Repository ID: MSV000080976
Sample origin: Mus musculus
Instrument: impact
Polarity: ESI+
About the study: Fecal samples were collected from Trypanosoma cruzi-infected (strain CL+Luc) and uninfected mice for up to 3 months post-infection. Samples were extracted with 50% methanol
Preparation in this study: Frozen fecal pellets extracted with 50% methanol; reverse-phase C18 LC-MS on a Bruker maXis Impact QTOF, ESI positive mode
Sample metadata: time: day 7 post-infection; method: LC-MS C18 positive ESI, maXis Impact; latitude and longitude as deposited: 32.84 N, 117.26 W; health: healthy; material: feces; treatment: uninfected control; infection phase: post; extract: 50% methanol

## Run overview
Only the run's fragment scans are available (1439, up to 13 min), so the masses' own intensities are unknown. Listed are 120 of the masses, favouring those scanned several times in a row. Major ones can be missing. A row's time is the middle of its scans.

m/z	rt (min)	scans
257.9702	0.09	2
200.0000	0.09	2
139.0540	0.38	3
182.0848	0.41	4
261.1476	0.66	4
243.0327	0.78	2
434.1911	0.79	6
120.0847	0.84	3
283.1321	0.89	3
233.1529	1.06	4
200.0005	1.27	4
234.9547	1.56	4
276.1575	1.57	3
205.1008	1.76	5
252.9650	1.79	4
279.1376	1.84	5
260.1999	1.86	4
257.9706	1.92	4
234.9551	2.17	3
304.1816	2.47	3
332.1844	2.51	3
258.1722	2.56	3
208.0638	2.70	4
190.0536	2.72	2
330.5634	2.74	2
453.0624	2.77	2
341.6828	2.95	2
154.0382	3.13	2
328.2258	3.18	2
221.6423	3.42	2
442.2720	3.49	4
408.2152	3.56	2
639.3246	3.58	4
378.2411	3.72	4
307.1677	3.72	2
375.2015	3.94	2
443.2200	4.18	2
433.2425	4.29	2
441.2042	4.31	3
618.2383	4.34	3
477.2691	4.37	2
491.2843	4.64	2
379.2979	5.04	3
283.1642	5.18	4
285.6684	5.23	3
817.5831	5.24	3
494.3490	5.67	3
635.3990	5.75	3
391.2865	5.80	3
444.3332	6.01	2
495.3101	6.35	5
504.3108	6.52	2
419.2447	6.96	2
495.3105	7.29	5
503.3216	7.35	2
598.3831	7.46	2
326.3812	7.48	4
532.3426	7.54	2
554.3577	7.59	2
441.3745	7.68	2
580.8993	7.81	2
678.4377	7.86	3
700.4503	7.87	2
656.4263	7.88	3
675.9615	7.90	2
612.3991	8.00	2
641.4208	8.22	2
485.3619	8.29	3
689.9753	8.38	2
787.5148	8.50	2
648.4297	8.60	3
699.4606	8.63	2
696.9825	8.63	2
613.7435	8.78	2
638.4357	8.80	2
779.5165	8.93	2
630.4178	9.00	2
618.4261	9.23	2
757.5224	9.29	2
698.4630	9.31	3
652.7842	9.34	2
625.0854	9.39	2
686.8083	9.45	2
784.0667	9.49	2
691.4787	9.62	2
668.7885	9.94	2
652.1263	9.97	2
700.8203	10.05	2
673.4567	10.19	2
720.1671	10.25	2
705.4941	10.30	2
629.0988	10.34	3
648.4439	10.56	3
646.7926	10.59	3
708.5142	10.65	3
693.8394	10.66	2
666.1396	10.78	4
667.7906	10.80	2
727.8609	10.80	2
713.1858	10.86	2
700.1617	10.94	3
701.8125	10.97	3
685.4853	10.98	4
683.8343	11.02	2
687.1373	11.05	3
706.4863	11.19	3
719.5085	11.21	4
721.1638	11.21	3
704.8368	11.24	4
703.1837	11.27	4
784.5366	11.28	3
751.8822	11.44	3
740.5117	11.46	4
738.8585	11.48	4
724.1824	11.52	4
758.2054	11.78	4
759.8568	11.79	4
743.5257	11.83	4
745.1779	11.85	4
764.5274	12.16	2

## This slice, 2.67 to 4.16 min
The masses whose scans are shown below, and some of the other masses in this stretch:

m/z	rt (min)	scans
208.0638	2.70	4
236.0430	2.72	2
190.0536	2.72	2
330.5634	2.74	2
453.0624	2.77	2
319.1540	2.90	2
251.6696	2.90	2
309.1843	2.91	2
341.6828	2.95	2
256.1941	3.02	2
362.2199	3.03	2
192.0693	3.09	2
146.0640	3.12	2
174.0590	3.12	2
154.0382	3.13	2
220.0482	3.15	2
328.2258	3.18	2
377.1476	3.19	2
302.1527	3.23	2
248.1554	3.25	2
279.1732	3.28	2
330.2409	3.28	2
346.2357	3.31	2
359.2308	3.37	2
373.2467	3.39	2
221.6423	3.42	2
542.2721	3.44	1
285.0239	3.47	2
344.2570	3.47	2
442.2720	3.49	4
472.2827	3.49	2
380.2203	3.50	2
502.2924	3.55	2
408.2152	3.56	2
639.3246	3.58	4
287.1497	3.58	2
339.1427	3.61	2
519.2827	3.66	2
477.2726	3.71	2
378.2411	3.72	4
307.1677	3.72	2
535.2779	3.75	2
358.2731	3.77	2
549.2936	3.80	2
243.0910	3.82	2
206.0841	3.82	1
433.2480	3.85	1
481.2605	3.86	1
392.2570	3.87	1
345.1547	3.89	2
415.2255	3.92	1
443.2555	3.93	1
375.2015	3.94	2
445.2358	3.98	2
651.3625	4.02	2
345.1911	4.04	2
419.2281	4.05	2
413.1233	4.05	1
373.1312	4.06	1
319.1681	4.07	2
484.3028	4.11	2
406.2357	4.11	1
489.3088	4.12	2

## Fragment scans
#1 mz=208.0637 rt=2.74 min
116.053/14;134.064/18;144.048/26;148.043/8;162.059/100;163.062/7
Ion C7H14NO4S+, likely [M+H]+ of C7H13NO4S; structure open. Confidence 0.83.
Assigned peaks: 162.059 C6H12NO2S+; 148.043 C5H10NO2S+; 144.048 C6H10NOS+; 134.064 C5H12NOS+; 116.053 C5H10NS+

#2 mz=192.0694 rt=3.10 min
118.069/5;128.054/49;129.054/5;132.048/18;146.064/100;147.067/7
[M+H]+ of C7H13NO3S; best candidate, uncertain: N-acetyl-dl-methionine, CSCCC(NC(C)=O)C(=O)O. Confidence 0.52. Likely class: Carboxylic acids and derivatives.
Possible structures for C7H13NO3S [M+H]+ (probability): N-acetyl-dl-methionine, CSCCC(NC(C)=O)C(=O)O 0.52; CC(=O)CNC(CCS)C(=O)O 0.05; not listed 0.43
Assigned peaks: 146.064 C6H12NOS+; 132.048 C5H10NOS+; 128.054 C6H10NS+; 118.069 C5H12NS+

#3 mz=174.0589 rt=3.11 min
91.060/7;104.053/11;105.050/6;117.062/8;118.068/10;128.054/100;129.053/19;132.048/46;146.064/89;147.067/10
Elutes with scan 2, and the two masses fit one molecule, C7H13NO3S, as [M+H]+ there and [M+H-H2O]+ here. The ion is then C7H12NO2S+.
Assigned peaks: 146.064 C6H12NOS+; 132.048 C5H10NOS+; 128.054 C6H10NS+; 118.068 C5H12NS+; 104.053 C4H10NS+

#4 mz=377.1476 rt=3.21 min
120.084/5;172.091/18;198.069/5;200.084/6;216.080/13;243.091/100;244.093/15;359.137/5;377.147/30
Formula C17H20N4O6, ion [M+H]+. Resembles Riboflavin ([nH]1c(=O)nc2n(CC(O)C(O)C(O)CO)c3cc(C)c(C)cc3nc-2c1=O) but not peak for peak; possibly an isomer.
Assigned peaks: 377.147 C17H21N4O6+ precursor; 359.137 C17H19N4O5+

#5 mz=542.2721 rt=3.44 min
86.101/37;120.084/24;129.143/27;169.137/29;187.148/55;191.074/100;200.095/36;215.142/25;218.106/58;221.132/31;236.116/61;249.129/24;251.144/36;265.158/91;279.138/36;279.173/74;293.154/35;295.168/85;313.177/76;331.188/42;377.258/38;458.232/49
Ion C25H40N3O10+, likely [M+H]+ of C25H39N3O10; structure open. Confidence 0.92. Likely class: Carboxylic acids and derivatives.
Possible structures for C25H39N3O10 [M+H]+ (probability): CC(C)CC(NC(=O)C(NCC(=O)C(O)C(O)C(O)CO)C(C)O)C(=O)NC(Cc1ccccc1)C(=O)O (in silico) 0.18; CCC(C)C(NC(=O)C(NCC(=O)C(O)C(O)C(O)CO)C(C)O)C(=O)NC(Cc1ccccc1)C(=O)O (in silico) 0.03; not listed 0.79
Assigned peaks: 458.232 C24H32N3O6+; 331.188 C15H27N2O6+; 313.177 C15H25N2O5+; 279.173 C15H23N2O3+; 265.158 C14H21N2O3+; 251.144 C18H19O+; 249.129 C18H17O+; 236.116 C9H18NO6+; 221.132 C17H17+; 215.142 C10H19N2O3+; 187.148 C14H19+

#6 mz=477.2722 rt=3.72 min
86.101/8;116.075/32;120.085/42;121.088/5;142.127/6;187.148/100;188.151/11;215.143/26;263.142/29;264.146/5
Ion C24H37N4O6+, likely [M+H]+ of C24H36N4O6; structure open. Confidence 0.99. Likely class: Polypeptides.
Possible structures for C24H36N4O6 [M+H]+ (probability): CCC(C)C(NC(=O)C(N)C(C)O)C(=O)NC(Cc1ccccc1)C(=O)N1CCCC1C(=O)O (in silico) 0.13; CC(C)CC(NC(=O)C(N)C(C)O)C(=O)NC(Cc1ccccc1)C(=O)N1CCCC1C(=O)O (in silico) 0.08; not listed 0.79
Assigned peaks: 263.142 C14H19N2O3+; 187.148 C14H19+

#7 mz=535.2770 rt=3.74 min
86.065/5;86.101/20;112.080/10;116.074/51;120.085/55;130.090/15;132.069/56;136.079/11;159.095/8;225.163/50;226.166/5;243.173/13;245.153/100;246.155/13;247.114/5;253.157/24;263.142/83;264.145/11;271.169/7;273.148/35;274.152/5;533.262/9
Ion C26H39N4O8+, likely [M+H]+ of C26H38N4O8; structure open. Confidence 0.92.
Assigned peaks: 253.157 C13H21N2O3+; 247.114 C18H15O+; 243.173 C12H23N2O3+; 225.163 C12H21N2O2+

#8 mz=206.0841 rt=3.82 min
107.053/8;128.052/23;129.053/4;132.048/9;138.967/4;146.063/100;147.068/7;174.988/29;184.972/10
Best ion formula, uncertain: C11H12NO3+. Much of the strong signal is not assigned to this ion.

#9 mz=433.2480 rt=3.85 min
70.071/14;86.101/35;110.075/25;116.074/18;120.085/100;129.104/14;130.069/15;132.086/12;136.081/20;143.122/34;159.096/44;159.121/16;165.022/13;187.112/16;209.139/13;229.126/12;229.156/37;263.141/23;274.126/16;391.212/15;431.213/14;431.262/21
Best ion formula, uncertain: C22H33N4O5+.

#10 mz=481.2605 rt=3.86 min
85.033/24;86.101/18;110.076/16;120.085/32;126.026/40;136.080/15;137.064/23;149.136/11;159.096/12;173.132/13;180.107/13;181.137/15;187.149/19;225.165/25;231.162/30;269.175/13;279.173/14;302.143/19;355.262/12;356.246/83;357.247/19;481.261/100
Ion C21H41N2O8S+, likely [M+H]+ of C21H40N2O8S; structure open. Confidence 0.88. Likely class: Fatty Acyls. A better scan would help confirm this.
Possible structures for C21H40N2O8S [M+H]+ (probability): C[N+](C)(C)CC(CC(=O)[O-])OC(=O)CCCCCCCCCCC(=O)NCCS(=O)(=O)O (in silico) 0.18; not listed 0.82
Assigned peaks: 481.261 C21H41N2O8S+ precursor; 356.246 C19H34NO5+; 355.262 C19H35N2O4+; 302.143 C14H24NO4S+; 269.175 C15H25O4+; 231.162 C12H23O4+; 225.165 C17H21+; 187.149 C14H19+; 180.107 C7H18NO2S+; 173.132 C13H17+; 159.096 C7H15N2S+; 137.064 C5H13O2S+; 136.080 C5H14NOS+; 120.085 C5H14NS+

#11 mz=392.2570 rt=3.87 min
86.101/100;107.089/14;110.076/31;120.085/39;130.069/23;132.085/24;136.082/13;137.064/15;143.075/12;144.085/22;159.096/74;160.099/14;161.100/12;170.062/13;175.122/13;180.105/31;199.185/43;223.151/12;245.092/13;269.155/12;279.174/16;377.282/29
Ion C21H34N3O4+, likely [M+H]+ of C21H33N3O4; structure open. Much of the strong signal is not assigned to this ion.

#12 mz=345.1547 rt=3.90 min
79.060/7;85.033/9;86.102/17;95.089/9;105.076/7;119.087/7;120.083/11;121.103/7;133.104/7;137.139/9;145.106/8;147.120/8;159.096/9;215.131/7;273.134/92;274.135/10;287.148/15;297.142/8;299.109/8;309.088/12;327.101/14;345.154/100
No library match. No confident formula.

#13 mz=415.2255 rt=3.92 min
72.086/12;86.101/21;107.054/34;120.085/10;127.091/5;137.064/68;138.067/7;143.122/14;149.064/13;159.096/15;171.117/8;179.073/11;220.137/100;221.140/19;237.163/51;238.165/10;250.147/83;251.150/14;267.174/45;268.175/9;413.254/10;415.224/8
Best ion formula, uncertain: C23H31N2O5+. A better scan would help confirm this. Much of the strong signal is not assigned to this ion.

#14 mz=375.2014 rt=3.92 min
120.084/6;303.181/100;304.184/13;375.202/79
Ion C16H32NaO8+, likely [M+Na]+ of C16H32O8; structure open. Confidence 0.95.
Possible structures for C16H32O8 [M+Na]+ (probability): CCCOCCOCCOCCOCCOCCOCCC(=O)O 0.10; CC(C)OCCOCCOCCOCCOCCOCCC(=O)O 0.08; not listed 0.82

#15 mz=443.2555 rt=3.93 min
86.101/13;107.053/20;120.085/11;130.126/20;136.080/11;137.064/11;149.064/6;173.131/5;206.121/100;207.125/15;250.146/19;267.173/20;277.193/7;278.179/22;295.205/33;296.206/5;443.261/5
Best ion formula, uncertain: C25H35N2O5+. A better scan would help confirm this. Much of the strong signal is not assigned to this ion.

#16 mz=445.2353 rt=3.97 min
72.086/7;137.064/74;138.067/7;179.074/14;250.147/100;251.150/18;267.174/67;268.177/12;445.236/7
[M+H]+ of C24H32N2O6; best candidate, uncertain: JBIR-94, COc1cc(CCC(=O)NCCCCNC(=O)CCc2ccc(O)c(OC)c2)ccc1O. Confidence 0.69. Likely class: Phenols.
Possible structures for C24H32N2O6 [M+H]+ (probability): JBIR-94, COc1cc(CCC(=O)NCCCCNC(=O)CCc2ccc(O)c(OC)c2)ccc1O 0.69; not listed 0.31
Assigned peaks: 445.236 C24H33N2O6+ precursor; 250.147 C14H20NO3+

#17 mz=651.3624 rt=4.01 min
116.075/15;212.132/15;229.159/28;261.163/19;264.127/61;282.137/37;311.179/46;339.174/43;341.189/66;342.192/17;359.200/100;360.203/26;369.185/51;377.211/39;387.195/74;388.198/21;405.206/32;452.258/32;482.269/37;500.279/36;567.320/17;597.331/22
Ion C32H51N4O10+, likely [M+H]+ of C32H50N4O10; structure open. Confidence 0.94. Likely class: Carboxylic acids and derivatives.
Possible structures for C32H50N4O10 [M+H]+ (probability): CC(C)CC(NC(=O)C(Cc1ccccc1)NCC(=O)C(O)C(O)C(O)CO)C(=O)NC(CC(C)C)C(=O)N1CCCC1C(=O)O (in silico) 0.18; not listed 0.82
Assigned peaks: 597.331 C32H45N4O7+; 500.279 C27H38N3O6+; 405.206 C21H29N2O6+; 387.195 C21H27N2O5+; 377.211 C20H29N2O5+; 369.185 C21H25N2O4+; 359.200 C20H27N2O4+; 282.137 C14H20NO5+; 264.127 C14H18NO4+

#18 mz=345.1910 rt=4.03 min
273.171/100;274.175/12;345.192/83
Ion C15H30NaO7+, likely [M+Na]+ of C15H30O7; structure open. Confidence 0.98.
Possible structures for C15H30O7 [M+Na]+ (probability): CC(O)COC(C)COC(C)COC(C)COCCC(=O)O 0.22; CC(O)COC(C)COC(C)COC(C)COC(C)C(=O)O (in silico) 0.12; CCCCOCCOCCOCCOCCOCCC(=O)O 0.07; not listed 0.59

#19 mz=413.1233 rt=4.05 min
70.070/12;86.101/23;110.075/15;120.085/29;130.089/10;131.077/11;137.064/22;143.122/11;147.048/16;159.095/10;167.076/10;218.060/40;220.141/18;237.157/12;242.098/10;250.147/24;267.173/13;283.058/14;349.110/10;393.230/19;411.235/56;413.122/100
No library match. No confident formula. Neutral losses: CH2O2 + H2O to 349.110.

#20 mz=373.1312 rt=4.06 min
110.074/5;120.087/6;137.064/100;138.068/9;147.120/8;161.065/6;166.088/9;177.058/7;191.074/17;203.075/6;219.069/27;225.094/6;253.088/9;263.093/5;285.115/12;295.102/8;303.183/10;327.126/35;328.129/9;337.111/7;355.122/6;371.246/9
Best ion formula, uncertain: C20H21O7+. A better scan would help confirm this. Much of the strong signal is not assigned to this ion.

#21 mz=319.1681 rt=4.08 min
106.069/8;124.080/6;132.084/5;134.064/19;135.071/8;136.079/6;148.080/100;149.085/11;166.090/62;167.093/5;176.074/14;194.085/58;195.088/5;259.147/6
Ion formula C17H23N2O4+; adduct and structure open. A better scan would help confirm this. Much of the strong signal is not assigned to this ion.

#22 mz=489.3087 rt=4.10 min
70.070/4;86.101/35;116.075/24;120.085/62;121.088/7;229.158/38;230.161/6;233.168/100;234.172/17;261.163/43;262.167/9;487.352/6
Ion C26H41N4O5+, likely [M+H]+ of C26H40N4O5; structure open. Confidence 0.99.
Assigned peaks: 233.168 C14H21N2O+; 229.158 C11H21N2O3+

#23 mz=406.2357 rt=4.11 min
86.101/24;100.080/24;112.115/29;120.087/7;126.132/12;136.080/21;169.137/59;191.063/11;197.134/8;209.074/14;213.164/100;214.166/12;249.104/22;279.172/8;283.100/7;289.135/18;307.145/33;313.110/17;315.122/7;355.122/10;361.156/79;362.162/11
Best ion formula, uncertain: C21H32N3O5+. A better scan would help confirm this. Much of the strong signal is not assigned to this ion.

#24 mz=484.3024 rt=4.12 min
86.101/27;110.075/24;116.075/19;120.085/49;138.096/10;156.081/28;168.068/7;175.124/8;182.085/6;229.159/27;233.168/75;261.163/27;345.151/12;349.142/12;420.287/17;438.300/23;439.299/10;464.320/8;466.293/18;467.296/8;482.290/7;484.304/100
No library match. No confident formula. Neutral losses: H2O to 466.293, CH2O2 to 438.300, CH2O2 + H2O to 420.287.

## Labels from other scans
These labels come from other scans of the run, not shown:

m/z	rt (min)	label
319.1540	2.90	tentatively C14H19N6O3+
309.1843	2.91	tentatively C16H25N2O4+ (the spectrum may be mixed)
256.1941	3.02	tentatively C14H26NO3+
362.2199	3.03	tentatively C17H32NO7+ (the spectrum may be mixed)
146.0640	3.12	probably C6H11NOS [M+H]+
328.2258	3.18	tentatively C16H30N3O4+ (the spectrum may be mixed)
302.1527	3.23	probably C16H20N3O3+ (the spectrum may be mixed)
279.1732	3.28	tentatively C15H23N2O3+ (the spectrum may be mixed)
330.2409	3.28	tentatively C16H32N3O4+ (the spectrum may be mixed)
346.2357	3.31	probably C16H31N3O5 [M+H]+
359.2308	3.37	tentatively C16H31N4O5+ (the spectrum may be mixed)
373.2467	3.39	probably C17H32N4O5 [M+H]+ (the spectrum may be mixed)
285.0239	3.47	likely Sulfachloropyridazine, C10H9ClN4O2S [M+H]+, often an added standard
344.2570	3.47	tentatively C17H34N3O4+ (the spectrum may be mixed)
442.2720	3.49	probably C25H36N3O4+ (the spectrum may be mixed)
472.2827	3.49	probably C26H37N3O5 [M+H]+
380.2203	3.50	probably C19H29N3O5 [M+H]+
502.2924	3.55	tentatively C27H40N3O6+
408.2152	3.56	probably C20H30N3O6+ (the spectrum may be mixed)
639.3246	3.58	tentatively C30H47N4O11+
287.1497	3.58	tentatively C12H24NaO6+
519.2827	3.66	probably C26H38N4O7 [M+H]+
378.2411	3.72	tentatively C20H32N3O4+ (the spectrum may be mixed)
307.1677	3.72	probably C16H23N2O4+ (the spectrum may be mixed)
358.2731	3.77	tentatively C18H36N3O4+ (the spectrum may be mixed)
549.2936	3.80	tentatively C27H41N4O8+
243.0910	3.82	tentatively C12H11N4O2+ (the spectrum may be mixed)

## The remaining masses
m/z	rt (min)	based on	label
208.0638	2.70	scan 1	probably C7H13NO4S [M+H]+
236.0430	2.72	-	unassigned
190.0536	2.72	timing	probably [M+H-H2O]+ of the molecule that gives 208.0638 (C7H13NO4S)
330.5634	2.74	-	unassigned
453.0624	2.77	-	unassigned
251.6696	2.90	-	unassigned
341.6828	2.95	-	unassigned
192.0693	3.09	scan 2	tentatively N-acetyl-dl-methionine, C7H13NO3S [M+H]+
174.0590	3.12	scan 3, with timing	probably [M+H-H2O]+ of the molecule that gives 192.0693 (tentatively N-acetyl-dl-methionine)
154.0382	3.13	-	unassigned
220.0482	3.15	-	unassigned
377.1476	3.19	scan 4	tentatively Riboflavin or an isomer, C17H20N4O6 [M+H]+
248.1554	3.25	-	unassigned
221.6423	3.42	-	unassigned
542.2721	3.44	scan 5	probably C25H39N3O10 [M+H]+
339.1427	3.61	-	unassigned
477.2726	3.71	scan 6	probably C24H36N4O6 [M+H]+
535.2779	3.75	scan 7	probably C26H38N4O8 [M+H]+
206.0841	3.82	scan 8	tentatively C11H12NO3+ (the spectrum may be mixed)
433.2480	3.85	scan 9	tentatively C22H33N4O5+
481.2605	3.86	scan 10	probably C21H40N2O8S [M+H]+
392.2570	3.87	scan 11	probably C21H33N3O4 [M+H]+ (the spectrum may be mixed)
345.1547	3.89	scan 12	unassigned
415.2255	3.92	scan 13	tentatively C23H31N2O5+ (the spectrum may be mixed)
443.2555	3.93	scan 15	tentatively C25H35N2O5+ (the spectrum may be mixed)
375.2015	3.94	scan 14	probably C16H32O8 [M+Na]+
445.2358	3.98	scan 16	tentatively JBIR-94, C24H32N2O6 [M+H]+
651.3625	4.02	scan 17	probably C32H50N4O10 [M+H]+
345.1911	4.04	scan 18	probably C15H30O7 [M+Na]+
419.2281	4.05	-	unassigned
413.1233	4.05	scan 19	unassigned
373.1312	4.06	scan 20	tentatively C20H21O7+ (the spectrum may be mixed)
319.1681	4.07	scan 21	probably C17H23N2O4+ (the spectrum may be mixed)
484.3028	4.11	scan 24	unassigned
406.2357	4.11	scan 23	tentatively C21H32N3O5+ (the spectrum may be mixed)
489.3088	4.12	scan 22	probably C26H40N4O5 [M+H]+

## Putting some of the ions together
- At 2.70 min, 2 masses probably come from one molecule, C7H13NO4S: 208.0638 [M+H]+ and 190.0536 [M+H-H2O]+.
- At 3.09 min, 2 masses probably come from one molecule, tentatively N-acetyl-dl-methionine (C7H13NO3S): 192.0693 [M+H]+ and 174.0590 [M+H-H2O]+.